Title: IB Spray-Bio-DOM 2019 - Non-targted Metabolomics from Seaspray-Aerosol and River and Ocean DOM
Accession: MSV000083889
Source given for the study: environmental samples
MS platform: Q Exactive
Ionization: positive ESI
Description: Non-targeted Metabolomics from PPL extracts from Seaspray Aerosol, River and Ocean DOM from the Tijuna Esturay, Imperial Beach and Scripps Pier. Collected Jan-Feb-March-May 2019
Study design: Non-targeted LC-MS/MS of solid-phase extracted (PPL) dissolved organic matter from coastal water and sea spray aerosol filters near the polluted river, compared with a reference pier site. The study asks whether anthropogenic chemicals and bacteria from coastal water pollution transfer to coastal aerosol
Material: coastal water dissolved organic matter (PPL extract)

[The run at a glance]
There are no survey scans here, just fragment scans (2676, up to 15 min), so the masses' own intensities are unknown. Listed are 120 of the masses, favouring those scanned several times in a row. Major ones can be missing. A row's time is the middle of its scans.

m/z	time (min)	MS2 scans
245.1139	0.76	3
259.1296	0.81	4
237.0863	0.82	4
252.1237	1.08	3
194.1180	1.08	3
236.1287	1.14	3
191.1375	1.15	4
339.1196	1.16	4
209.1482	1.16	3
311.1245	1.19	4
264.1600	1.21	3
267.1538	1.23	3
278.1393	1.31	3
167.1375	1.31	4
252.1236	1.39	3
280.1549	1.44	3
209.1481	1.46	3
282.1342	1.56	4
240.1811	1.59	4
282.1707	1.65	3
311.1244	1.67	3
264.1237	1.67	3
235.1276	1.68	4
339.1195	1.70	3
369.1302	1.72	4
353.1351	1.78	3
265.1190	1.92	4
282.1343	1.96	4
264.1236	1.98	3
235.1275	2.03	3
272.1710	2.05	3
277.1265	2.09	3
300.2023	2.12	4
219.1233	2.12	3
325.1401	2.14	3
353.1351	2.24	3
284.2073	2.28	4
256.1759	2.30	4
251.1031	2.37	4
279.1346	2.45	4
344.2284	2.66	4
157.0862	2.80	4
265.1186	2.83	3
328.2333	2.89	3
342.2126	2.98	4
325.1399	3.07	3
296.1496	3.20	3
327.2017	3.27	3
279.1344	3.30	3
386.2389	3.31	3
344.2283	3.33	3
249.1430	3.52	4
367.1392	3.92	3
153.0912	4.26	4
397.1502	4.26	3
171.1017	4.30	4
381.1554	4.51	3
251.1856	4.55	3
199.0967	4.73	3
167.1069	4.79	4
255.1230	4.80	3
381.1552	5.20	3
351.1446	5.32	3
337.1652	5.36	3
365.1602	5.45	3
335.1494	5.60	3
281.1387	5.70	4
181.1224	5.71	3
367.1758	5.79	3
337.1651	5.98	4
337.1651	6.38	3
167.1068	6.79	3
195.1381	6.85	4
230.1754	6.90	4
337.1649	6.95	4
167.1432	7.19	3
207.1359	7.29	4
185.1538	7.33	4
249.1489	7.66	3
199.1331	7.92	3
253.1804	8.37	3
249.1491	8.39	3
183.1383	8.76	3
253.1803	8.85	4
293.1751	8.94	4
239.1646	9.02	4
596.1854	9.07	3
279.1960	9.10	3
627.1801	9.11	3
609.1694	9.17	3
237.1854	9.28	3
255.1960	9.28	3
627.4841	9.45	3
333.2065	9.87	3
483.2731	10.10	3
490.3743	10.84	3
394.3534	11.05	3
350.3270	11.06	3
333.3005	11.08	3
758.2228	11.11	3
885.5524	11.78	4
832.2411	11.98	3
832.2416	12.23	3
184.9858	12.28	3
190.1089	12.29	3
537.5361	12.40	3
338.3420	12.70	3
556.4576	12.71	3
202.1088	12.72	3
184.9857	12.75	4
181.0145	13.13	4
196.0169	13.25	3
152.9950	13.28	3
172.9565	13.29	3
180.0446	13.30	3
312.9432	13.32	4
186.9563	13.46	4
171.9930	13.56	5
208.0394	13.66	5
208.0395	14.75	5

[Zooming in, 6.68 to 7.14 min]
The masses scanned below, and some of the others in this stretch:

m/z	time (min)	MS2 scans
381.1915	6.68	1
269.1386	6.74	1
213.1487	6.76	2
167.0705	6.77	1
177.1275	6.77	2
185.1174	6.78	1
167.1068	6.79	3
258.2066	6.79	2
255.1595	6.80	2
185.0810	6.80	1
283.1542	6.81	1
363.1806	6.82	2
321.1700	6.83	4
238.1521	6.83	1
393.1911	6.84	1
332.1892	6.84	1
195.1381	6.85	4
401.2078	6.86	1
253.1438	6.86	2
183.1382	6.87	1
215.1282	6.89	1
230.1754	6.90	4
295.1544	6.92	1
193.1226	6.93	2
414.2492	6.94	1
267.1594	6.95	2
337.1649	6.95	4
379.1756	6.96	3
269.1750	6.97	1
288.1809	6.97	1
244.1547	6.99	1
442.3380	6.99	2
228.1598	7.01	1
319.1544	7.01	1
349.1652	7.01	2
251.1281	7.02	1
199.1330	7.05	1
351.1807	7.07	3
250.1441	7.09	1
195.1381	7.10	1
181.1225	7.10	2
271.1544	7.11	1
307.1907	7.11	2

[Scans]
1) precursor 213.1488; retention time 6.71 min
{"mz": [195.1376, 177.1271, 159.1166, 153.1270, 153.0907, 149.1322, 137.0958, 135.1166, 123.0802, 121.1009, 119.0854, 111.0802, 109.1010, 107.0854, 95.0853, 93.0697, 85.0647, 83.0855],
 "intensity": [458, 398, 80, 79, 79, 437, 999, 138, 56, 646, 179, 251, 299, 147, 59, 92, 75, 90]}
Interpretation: Likely formula C12H20O3 ([M+H]+, ion C12H21O3+). Confidence 0.94.
Peak assignments: m/z 195.1376 C12H19O2+; m/z 177.1271 C12H17O+; m/z 159.1166 C12H15+; m/z 153.1270 C10H17O+; m/z 153.0907 C9H13O2+; m/z 149.1322 C11H17+; m/z 137.0958 C9H13O+; m/z 135.1166 C10H15+; m/z 119.0854 C9H11+; m/z 111.0802 C7H11O+; m/z 109.1010 C8H13+; m/z 107.0854 C8H11+; m/z 95.0853 C7H11+; m/z 93.0697 C7H9+; m/z 85.0647 C5H9O+; m/z 83.0855 C6H11+

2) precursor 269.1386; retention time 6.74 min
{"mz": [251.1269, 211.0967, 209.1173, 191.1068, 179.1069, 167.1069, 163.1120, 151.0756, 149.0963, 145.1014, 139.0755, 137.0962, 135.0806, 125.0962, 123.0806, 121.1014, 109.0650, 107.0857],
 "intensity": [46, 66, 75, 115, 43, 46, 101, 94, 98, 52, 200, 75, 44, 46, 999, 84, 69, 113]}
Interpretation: Ion formula C14H21O5+; adduct and structure open. Confidence 1.00.
Peak assignments: m/z 211.0967 C11H15O4+; m/z 209.1173 C12H17O3+; m/z 191.1068 C12H15O2+; m/z 179.1069 C11H15O2+; m/z 167.1069 C10H15O2+; m/z 163.1120 C11H15O+; m/z 151.0756 C9H11O2+; m/z 149.0963 C10H13O+; m/z 145.1014 C11H13+; m/z 139.0755 C8H11O2+; m/z 137.0962 C9H13O+; m/z 135.0806 C9H11O+; m/z 125.0962 C8H13O+; m/z 109.0650 C7H9O+; m/z 107.0857 C8H11+

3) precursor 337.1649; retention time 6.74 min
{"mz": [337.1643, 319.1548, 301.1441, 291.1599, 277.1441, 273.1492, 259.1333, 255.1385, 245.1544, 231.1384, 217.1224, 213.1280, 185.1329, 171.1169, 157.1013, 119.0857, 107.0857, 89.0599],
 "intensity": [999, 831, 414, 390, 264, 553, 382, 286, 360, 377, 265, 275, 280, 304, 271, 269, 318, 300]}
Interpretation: Likely formula C18H24O6 ([M+H]+, ion C18H25O6+). Confidence 0.91.
Peak assignments: m/z 337.1643 C18H25O6+ (precursor); m/z 319.1548 C18H23O5+; m/z 301.1441 C18H21O4+; m/z 291.1599 C17H23O4+; m/z 277.1441 C16H21O4+; m/z 273.1492 C17H21O3+; m/z 259.1333 C16H19O3+; m/z 255.1385 C17H19O2+; m/z 245.1544 C16H21O2+; m/z 231.1384 C15H19O2+; m/z 217.1224 C14H17O2+; m/z 213.1280 C15H17O+; m/z 185.1329 C14H17+; m/z 171.1169 C13H15+; m/z 157.1013 C12H13+; m/z 119.0857 C9H11+; m/z 107.0857 C8H11+; m/z 89.0599 C4H9O2+

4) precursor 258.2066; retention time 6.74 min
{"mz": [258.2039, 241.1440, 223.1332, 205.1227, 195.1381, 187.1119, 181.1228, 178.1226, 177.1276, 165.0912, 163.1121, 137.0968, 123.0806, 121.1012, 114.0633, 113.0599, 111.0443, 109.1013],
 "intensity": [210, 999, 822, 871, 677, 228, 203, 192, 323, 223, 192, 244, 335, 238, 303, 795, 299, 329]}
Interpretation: Likely formula C14H24O3 ([M+NH4]+, ion C14H28NO3+). Confidence 0.76.
Peak assignments: m/z 258.2039 C14H28NO3+ (precursor); m/z 195.1381 C12H19O2+; m/z 181.1228 C11H17O2+; m/z 178.1226 C11H16NO+; m/z 177.1276 C12H17O+; m/z 163.1121 C11H15O+; m/z 137.0968 C9H13O+; m/z 113.0599 C6H9O2+; m/z 111.0443 C6H7O2+; m/z 109.1013 C8H13+

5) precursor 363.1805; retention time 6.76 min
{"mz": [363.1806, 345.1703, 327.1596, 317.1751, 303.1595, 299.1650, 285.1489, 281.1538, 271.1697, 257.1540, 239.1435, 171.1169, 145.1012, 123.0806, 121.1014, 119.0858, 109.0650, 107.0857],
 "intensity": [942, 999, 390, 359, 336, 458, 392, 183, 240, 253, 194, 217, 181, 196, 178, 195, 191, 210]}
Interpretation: Likely formula C20H26O6 ([M+H]+, ion C20H27O6+). Confidence 0.93.
Peak assignments: m/z 363.1806 C20H27O6+ (precursor); m/z 345.1703 C20H25O5+; m/z 327.1596 C20H23O4+; m/z 317.1751 C19H25O4+; m/z 303.1595 C18H23O4+; m/z 299.1650 C19H23O3+; m/z 285.1489 C18H21O3+; m/z 281.1538 C19H21O2+; m/z 271.1697 C18H23O2+; m/z 257.1540 C17H21O2+; m/z 239.1435 C17H19O+; m/z 171.1169 C13H15+; m/z 145.1012 C11H13+; m/z 119.0858 C9H11+; m/z 109.0650 C7H9O+; m/z 107.0857 C8H11+

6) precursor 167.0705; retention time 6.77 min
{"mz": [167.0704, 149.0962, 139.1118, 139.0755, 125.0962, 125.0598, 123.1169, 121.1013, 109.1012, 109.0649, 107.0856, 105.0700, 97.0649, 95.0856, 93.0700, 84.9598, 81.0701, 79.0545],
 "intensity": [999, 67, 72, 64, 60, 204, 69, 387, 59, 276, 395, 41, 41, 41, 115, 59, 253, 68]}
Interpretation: Likely formula C9H10O3 ([M+H]+, ion C9H11O3+). Confidence 0.82.
Peak assignments: m/z 167.0704 C9H11O3+ (precursor); m/z 139.0755 C8H11O2+; m/z 125.0598 C7H9O2+; m/z 109.0649 C7H9O+; m/z 105.0700 C8H9+; m/z 97.0649 C6H9O+; m/z 95.0856 C7H11+; m/z 93.0700 C7H9+; m/z 81.0701 C6H9+; m/z 79.0545 C6H7+

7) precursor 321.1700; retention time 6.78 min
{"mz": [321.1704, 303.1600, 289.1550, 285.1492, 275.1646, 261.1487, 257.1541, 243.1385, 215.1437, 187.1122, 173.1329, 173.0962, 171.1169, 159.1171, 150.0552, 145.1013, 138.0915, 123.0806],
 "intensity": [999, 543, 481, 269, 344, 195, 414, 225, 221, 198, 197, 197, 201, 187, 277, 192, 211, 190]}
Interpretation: Likely formula C18H24O5 ([M+H]+, ion C18H25O5+). Confidence 0.87.
Peak assignments: m/z 321.1704 C18H25O5+ (precursor); m/z 303.1600 C18H23O4+; m/z 285.1492 C18H21O3+; m/z 275.1646 C17H23O3+; m/z 261.1487 C16H21O3+; m/z 257.1541 C17H21O2+; m/z 243.1385 C16H19O2+; m/z 215.1437 C15H19O+; m/z 187.1122 C13H15O+; m/z 173.1329 C13H17+; m/z 173.0962 C12H13O+; m/z 171.1169 C13H15+; m/z 159.1171 C12H15+; m/z 145.1013 C11H13+

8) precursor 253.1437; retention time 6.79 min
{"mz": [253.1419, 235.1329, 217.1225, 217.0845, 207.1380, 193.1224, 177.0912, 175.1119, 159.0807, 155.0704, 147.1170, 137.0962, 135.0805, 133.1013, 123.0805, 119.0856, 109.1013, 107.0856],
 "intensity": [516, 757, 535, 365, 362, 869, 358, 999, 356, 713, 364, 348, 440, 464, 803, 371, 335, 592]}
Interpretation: Level 3: related to the [M+H-H2O]+ ion of artemisinin, CC1CCC2C(C)C(=O)OC3OC4(C)CCC1C32OO4, with -C (-12.0000 Da). That gives C14H21O4+. The formula is firmer than the structure.
Peak assignments: m/z 253.1419 C14H21O4+ (precursor); m/z 235.1329 C14H19O3+; m/z 217.1225 C14H17O2+; m/z 207.1380 C13H19O2+; m/z 193.1224 C12H17O2+; m/z 177.0912 C11H13O2+; m/z 175.1119 C12H15O+; m/z 159.0807 C11H11O+; m/z 147.1170 C11H15+; m/z 137.0962 C9H13O+; m/z 135.0805 C9H11O+; m/z 133.1013 C10H13+; m/z 119.0856 C9H11+; m/z 109.1013 C8H13+; m/z 107.0856 C8H11+

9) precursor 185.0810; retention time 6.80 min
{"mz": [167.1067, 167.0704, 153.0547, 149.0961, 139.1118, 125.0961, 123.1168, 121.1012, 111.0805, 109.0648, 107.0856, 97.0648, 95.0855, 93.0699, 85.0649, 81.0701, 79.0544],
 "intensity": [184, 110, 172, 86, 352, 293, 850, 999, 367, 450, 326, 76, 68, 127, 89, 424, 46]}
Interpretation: Ion formula C9H13O4+; adduct and structure open.

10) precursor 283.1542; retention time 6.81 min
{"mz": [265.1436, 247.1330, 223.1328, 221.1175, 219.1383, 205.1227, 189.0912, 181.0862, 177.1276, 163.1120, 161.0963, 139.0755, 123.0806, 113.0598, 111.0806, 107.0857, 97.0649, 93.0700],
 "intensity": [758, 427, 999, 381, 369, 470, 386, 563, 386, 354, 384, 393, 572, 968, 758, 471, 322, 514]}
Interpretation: Ion formula C15H23O5+; adduct and structure open. Confidence 1.00.
Peak assignments: m/z 265.1436 C15H21O4+; m/z 247.1330 C15H19O3+; m/z 223.1328 C13H19O3+; m/z 221.1175 C13H17O3+; m/z 219.1383 C14H19O2+; m/z 205.1227 C13H17O2+; m/z 189.0912 C12H13O2+; m/z 181.0862 C10H13O3+; m/z 177.1276 C12H17O+; m/z 163.1120 C11H15O+; m/z 161.0963 C11H13O+; m/z 139.0755 C8H11O2+; m/z 113.0598 C6H9O2+; m/z 111.0806 C7H11O+; m/z 107.0857 C8H11+; m/z 97.0649 C6H9O+; m/z 93.0700 C7H9+

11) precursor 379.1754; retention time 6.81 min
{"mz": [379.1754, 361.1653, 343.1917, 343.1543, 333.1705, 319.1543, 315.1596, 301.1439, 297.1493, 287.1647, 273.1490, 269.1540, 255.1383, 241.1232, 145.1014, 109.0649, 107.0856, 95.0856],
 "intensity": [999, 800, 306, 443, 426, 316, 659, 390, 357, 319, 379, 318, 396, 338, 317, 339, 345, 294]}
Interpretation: Likely formula C20H26O7 ([M+H]+, ion C20H27O7+). Confidence 0.96.
Peak assignments: m/z 379.1754 C20H27O7+ (precursor); m/z 361.1653 C20H25O6+; m/z 343.1543 C20H23O5+; m/z 333.1705 C19H25O5+; m/z 319.1543 C18H23O5+; m/z 315.1596 C19H23O4+; m/z 301.1439 C18H21O4+; m/z 297.1493 C19H21O3+; m/z 287.1647 C18H23O3+; m/z 273.1490 C17H21O3+; m/z 269.1540 C18H21O2+; m/z 255.1383 C17H19O2+; m/z 241.1232 C16H17O2+; m/z 145.1014 C11H13+; m/z 109.0649 C7H9O+; m/z 107.0856 C8H11+; m/z 95.0856 C7H11+

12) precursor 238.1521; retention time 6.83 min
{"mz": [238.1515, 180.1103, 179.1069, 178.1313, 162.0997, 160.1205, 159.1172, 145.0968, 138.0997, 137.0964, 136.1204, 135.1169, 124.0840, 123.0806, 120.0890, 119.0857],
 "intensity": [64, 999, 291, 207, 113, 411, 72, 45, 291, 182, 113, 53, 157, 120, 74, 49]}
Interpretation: Ion formula C14H21O3+; adduct and structure open. What was isolated is the M+1 isotope of that ion.

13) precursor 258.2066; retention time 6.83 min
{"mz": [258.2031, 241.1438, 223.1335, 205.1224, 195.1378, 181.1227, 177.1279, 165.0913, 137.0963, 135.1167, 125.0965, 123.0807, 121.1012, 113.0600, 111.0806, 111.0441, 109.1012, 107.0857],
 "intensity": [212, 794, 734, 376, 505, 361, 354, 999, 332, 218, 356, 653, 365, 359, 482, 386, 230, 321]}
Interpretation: Likely formula C14H24O3 ([M+NH4]+, ion C14H28NO3+). A better scan would help confirm this. Confidence 0.72.
Peak assignments: m/z 195.1378 C12H19O2+; m/z 181.1227 C11H17O2+; m/z 177.1279 C12H17O+; m/z 137.0963 C9H13O+; m/z 135.1167 C10H15+; m/z 125.0965 C8H13O+; m/z 113.0600 C6H9O2+; m/z 111.0806 C7H11O+; m/z 111.0441 C6H7O2+; m/z 109.1012 C8H13+; m/z 107.0857 C8H11+

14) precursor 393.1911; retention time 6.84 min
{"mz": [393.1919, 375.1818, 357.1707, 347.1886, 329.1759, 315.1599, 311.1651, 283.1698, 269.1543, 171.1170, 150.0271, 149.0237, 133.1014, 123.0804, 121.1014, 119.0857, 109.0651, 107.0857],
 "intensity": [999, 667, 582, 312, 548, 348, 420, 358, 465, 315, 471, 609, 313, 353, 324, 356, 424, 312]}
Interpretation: Likely formula C21H28O7 ([M+H]+, ion C21H29O7+). Confidence 0.84. Class: Prenol lipids.
Peak assignments: m/z 393.1919 C21H29O7+ (precursor); m/z 375.1818 C21H27O6+; m/z 357.1707 C21H25O5+; m/z 329.1759 C20H25O4+; m/z 315.1599 C19H23O4+; m/z 311.1651 C20H23O3+; m/z 283.1698 C19H23O2+; m/z 269.1543 C18H21O2+; m/z 171.1170 C13H15+; m/z 149.0237 C8H5O3+; m/z 133.1014 C10H13+; m/z 119.0857 C9H11+; m/z 109.0651 C7H9O+; m/z 107.0857 C8H11+

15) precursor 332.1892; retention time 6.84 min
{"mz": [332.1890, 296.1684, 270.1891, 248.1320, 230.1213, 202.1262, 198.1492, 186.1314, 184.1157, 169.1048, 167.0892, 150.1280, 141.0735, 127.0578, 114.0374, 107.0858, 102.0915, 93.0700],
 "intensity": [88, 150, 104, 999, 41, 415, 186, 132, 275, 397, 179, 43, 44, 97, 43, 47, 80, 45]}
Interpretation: Likely formula C16H29NO4S ([M+H]+, ion C16H30NO4S+). Confidence 0.91.
Peak assignments: m/z 332.1890 C16H30NO4S+ (precursor); m/z 296.1684 C16H26NO2S+; m/z 270.1891 C15H28NOS+; m/z 248.1320 C11H22NO3S+; m/z 230.1213 C11H20NO2S+; m/z 202.1262 C10H20NOS+; m/z 198.1492 C11H20NO2+; m/z 186.1314 C10H20NS+; m/z 184.1157 C10H18NS+; m/z 169.1048 C10H17S+; m/z 167.0892 C10H15S+; m/z 150.1280 C10H16N+; m/z 141.0735 C8H13S+; m/z 127.0578 C7H11S+; m/z 114.0374 C5H8NS+; m/z 107.0858 C8H11+; m/z 102.0915 C5H12NO+; m/z 93.0700 C7H9+

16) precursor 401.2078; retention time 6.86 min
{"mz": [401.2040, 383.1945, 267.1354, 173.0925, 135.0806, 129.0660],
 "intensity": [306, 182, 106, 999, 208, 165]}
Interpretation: Best ion formula, uncertain: C22H29N2O5+. Confidence 0.87.
Peak assignments: m/z 401.2040 C22H29N2O5+ (precursor); m/z 267.1354 C13H19N2O4+; m/z 173.0925 C7H13N2O3+; m/z 135.0806 C9H11O+; m/z 129.0660 C5H9N2O2+

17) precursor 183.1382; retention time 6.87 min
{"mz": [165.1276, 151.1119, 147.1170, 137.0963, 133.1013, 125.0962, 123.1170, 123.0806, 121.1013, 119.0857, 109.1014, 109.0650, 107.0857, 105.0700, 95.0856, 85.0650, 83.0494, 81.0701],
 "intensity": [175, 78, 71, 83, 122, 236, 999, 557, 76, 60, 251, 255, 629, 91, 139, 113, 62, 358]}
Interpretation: Likely formula C11H18O2 ([M+H]+, ion C11H19O2+). Confidence 0.93.
Peak assignments: m/z 165.1276 C11H17O+; m/z 151.1119 C10H15O+; m/z 147.1170 C11H15+; m/z 137.0963 C9H13O+; m/z 133.1013 C10H13+; m/z 125.0962 C8H13O+; m/z 123.1170 C9H15+; m/z 119.0857 C9H11+; m/z 109.1014 C8H13+; m/z 109.0650 C7H9O+; m/z 107.0857 C8H11+; m/z 105.0700 C8H9+; m/z 95.0856 C7H11+; m/z 85.0650 C5H9O+; m/z 83.0494 C5H7O+; m/z 81.0701 C6H9+

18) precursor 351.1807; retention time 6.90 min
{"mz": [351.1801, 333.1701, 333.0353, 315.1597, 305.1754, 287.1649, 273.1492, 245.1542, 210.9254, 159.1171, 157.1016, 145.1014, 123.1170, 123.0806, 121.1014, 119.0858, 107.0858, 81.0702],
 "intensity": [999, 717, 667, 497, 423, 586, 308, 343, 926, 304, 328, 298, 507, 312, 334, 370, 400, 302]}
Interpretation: Likely formula C19H26O6 ([M+H]+, ion C19H27O6+). Confidence 0.88.
Peak assignments: m/z 351.1801 C19H27O6+ (precursor); m/z 333.1701 C19H25O5+; m/z 315.1597 C19H23O4+; m/z 305.1754 C18H25O4+; m/z 287.1649 C18H23O3+; m/z 273.1492 C17H21O3+; m/z 245.1542 C16H21O2+; m/z 159.1171 C12H15+; m/z 157.1016 C12H13+; m/z 145.1014 C11H13+; m/z 123.1170 C9H15+; m/z 119.0858 C9H11+; m/z 107.0858 C8H11+; m/z 81.0702 C6H9+

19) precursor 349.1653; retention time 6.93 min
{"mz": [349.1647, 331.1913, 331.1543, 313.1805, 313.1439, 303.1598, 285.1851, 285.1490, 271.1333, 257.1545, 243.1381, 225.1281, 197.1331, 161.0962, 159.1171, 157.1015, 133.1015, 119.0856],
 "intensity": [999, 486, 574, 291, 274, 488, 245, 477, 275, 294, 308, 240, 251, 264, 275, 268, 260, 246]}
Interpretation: Likely formula C19H24O6 ([M+H]+, ion C19H25O6+). Confidence 0.88.
Peak assignments: m/z 349.1647 C19H25O6+ (precursor); m/z 331.1543 C19H23O5+; m/z 313.1439 C19H21O4+; m/z 303.1598 C18H23O4+; m/z 285.1490 C18H21O3+; m/z 271.1333 C17H19O3+; m/z 257.1545 C17H21O2+; m/z 243.1381 C16H19O2+; m/z 225.1281 C16H17O+; m/z 197.1331 C15H17+; m/z 161.0962 C11H13O+; m/z 159.1171 C12H15+; m/z 157.1015 C12H13+; m/z 133.1015 C10H13+; m/z 119.0856 C9H11+

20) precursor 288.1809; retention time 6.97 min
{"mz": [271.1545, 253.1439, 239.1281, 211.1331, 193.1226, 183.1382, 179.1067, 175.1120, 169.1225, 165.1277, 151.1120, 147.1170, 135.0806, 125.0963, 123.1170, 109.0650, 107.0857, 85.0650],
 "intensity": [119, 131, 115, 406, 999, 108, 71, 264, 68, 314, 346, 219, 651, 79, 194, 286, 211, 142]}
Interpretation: Likely formula C14H22O5 ([M+NH4]+, ion C14H26NO5+). Confidence 0.97.
Peak assignments: m/z 271.1545 C14H23O5+; m/z 253.1439 C14H21O4+; m/z 239.1281 C13H19O4+; m/z 211.1331 C12H19O3+; m/z 193.1226 C12H17O2+; m/z 183.1382 C11H19O2+; m/z 179.1067 C11H15O2+; m/z 175.1120 C12H15O+; m/z 169.1225 C10H17O2+; m/z 165.1277 C11H17O+; m/z 151.1120 C10H15O+; m/z 147.1170 C11H15+; m/z 135.0806 C9H11O+; m/z 125.0963 C8H13O+; m/z 123.1170 C9H15+; m/z 109.0650 C7H9O+; m/z 107.0857 C8H11+; m/z 85.0650 C5H9O+

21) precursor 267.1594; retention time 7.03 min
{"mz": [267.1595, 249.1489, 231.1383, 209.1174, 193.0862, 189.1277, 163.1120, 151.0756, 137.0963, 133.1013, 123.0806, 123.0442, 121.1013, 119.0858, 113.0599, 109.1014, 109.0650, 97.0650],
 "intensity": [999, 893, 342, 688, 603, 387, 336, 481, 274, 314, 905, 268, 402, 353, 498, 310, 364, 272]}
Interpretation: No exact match. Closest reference: parthenolide, C=C1C(=O)OC2C1CCC(C)=CCCC1(C)OC21 ([M+H]+ 249.1485), shifted by +18.0106 (+H2O). Ion formula C15H23O4+. The scaffold is a hypothesis.
Peak assignments: m/z 267.1595 C15H23O4+ (precursor); m/z 249.1489 C15H21O3+; m/z 231.1383 C15H19O2+; m/z 209.1174 C12H17O3+; m/z 193.0862 C11H13O3+; m/z 189.1277 C13H17O+; m/z 163.1120 C11H15O+; m/z 151.0756 C9H11O2+; m/z 137.0963 C9H13O+; m/z 133.1013 C10H13+; m/z 119.0858 C9H11+; m/z 109.1014 C8H13+; m/z 109.0650 C7H9O+; m/z 97.0650 C6H9O+

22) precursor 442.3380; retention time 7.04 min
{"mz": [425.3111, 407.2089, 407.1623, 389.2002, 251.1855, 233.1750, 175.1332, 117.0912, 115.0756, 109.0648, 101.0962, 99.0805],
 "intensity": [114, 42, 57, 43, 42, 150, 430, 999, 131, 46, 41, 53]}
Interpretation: [M+NH4]+ of C21H44O8; best candidate, uncertain: PPG (7), CC(O)COC(C)COC(C)COC(C)COC(C)COC(C)COC(C)CO. Confidence 0.64.
Peak assignments: m/z 425.3111 C21H45O8+; m/z 251.1855 C12H27O5+; m/z 233.1750 C12H25O4+; m/z 175.1332 C9H19O3+; m/z 117.0912 C6H13O2+; m/z 115.0756 C6H11O2+; m/z 109.0648 C7H9O+; m/z 101.0962 C6H13O+; m/z 99.0805 C6H11O+
Candidates for C21H44O8 [M+NH4]+, with the chance of each: PPG (7), CC(O)COC(C)COC(C)COC(C)COC(C)COC(C)COC(C)CO (64%); CC(O)COCC(C)OCC(C)OCC(C)OCC(C)OCC(C)OCC(C)O (4%); something else (32%)

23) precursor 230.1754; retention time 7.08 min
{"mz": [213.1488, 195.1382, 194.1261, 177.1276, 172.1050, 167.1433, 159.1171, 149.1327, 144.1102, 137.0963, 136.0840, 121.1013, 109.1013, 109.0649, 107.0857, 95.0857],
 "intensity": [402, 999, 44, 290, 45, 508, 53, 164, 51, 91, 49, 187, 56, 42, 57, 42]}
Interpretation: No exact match. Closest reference: gamma-Octanolactone, CCCCC1CCC(=O)O1 ([M+NH4]+ 160.1332), shifted by +70.0419 (+C4H6O). Likely C12H20O3, observed as [M+NH4]+. The scaffold is a hypothesis.
Peak assignments: m/z 213.1488 C12H21O3+; m/z 195.1382 C12H19O2+; m/z 177.1276 C12H17O+; m/z 167.1433 C11H19O+; m/z 137.0963 C9H13O+; m/z 107.0857 C8H11+

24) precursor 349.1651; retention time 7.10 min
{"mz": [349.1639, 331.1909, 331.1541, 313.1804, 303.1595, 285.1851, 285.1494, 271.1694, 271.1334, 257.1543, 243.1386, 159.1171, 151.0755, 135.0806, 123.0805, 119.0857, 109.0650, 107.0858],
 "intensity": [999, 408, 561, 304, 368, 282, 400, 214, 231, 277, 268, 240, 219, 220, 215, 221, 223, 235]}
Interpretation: Likely formula C19H24O6 ([M+H]+, ion C19H25O6+). Confidence 0.88.
Peak assignments: m/z 349.1639 C19H25O6+ (precursor); m/z 331.1541 C19H23O5+; m/z 303.1595 C18H23O4+; m/z 285.1494 C18H21O3+; m/z 271.1694 C18H23O2+; m/z 271.1334 C17H19O3+; m/z 257.1543 C17H21O2+; m/z 243.1386 C16H19O2+; m/z 159.1171 C12H15+; m/z 151.0755 C9H11O2+; m/z 135.0806 C9H11O+; m/z 119.0857 C9H11+; m/z 109.0650 C7H9O+; m/z 107.0858 C8H11+

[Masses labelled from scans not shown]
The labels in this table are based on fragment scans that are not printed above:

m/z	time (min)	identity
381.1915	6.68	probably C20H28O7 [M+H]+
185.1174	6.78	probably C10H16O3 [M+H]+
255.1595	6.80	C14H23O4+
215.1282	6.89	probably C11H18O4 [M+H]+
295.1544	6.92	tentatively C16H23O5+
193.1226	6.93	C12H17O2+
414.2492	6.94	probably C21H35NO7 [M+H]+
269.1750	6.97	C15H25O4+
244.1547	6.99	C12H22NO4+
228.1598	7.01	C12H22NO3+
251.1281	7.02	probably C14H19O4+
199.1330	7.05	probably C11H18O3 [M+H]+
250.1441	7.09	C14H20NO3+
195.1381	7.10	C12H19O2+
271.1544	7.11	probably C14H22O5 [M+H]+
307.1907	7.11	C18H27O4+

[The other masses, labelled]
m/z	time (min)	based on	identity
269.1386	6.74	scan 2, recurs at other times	C14H21O5+ (perhaps background, or a peak's tail)
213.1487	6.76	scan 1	probably C12H20O3 [M+H]+
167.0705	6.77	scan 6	probably C9H10O3 [M+H]+
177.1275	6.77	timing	probably [M+H-2H2O]+ of the molecule that gives 213.1487 (C12H20O3)
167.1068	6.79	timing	probably [M+H-H2O]+ of the molecule that gives 185.1174 (C10H16O3)
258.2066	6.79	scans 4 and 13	probably C14H24O3 [M+NH4]+
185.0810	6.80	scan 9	probably C9H13O4+
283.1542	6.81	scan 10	C15H23O5+
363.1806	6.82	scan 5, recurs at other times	probably C20H26O6 [M+H]+ (perhaps background, or a peak's tail)
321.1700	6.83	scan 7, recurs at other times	probably C18H24O5 [M+H]+ (perhaps background, or a peak's tail)
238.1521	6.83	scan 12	perhaps an isotope peak of C14H21O3+
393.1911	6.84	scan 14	probably C21H28O7 [M+H]+
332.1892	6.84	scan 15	probably C16H29NO4S [M+H]+
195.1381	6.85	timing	probably [M+H-H2O]+ of the molecule that gives 213.1487 (C12H20O3)
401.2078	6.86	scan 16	tentatively C22H29N2O5+
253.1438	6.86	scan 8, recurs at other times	C14H21O4+ (perhaps background, or a peak's tail)
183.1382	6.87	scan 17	probably C11H18O2 [M+H]+
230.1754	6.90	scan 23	probably C12H20O3 [M+NH4]+
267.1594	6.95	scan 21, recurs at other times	C15H23O4+ (perhaps background, or a peak's tail)
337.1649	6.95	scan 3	probably C18H24O6 [M+H]+
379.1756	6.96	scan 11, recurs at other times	probably C20H26O7 [M+H]+ (perhaps background, or a peak's tail)
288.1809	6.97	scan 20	probably C14H22O5 [M+NH4]+
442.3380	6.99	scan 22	tentatively PPG (7), C21H44O8 [M+NH4]+, usually a lab contaminant
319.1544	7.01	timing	probably [M+H-H2O]+ of the molecule that gives 337.1649 (C18H24O6)
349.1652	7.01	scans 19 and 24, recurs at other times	probably C19H24O6 [M+H]+ (perhaps background, or a peak's tail)
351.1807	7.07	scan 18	probably C19H26O6 [M+H]+
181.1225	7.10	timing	probably [M+H-H2O]+ of the molecule that gives 199.1330 (C11H18O3)

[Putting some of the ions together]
- At 6.76 min, 3 masses probably come from one molecule, C12H20O3: 213.1487 [M+H]+, 195.1381 [M+H-H2O]+ and 177.1275 [M+H-2H2O]+.
- At 6.78 min, 2 masses probably come from one molecule, C10H16O3: 185.1174 [M+H]+ and 167.1068 [M+H-H2O]+.
- At 6.95 min, 2 masses probably come from one molecule, C18H24O6: 337.1649 [M+H]+ and 319.1544 [M+H-H2O]+.
- At 7.05 min, 2 masses probably come from one molecule, C11H18O3: 199.1330 [M+H]+ and 181.1225 [M+H-H2O]+.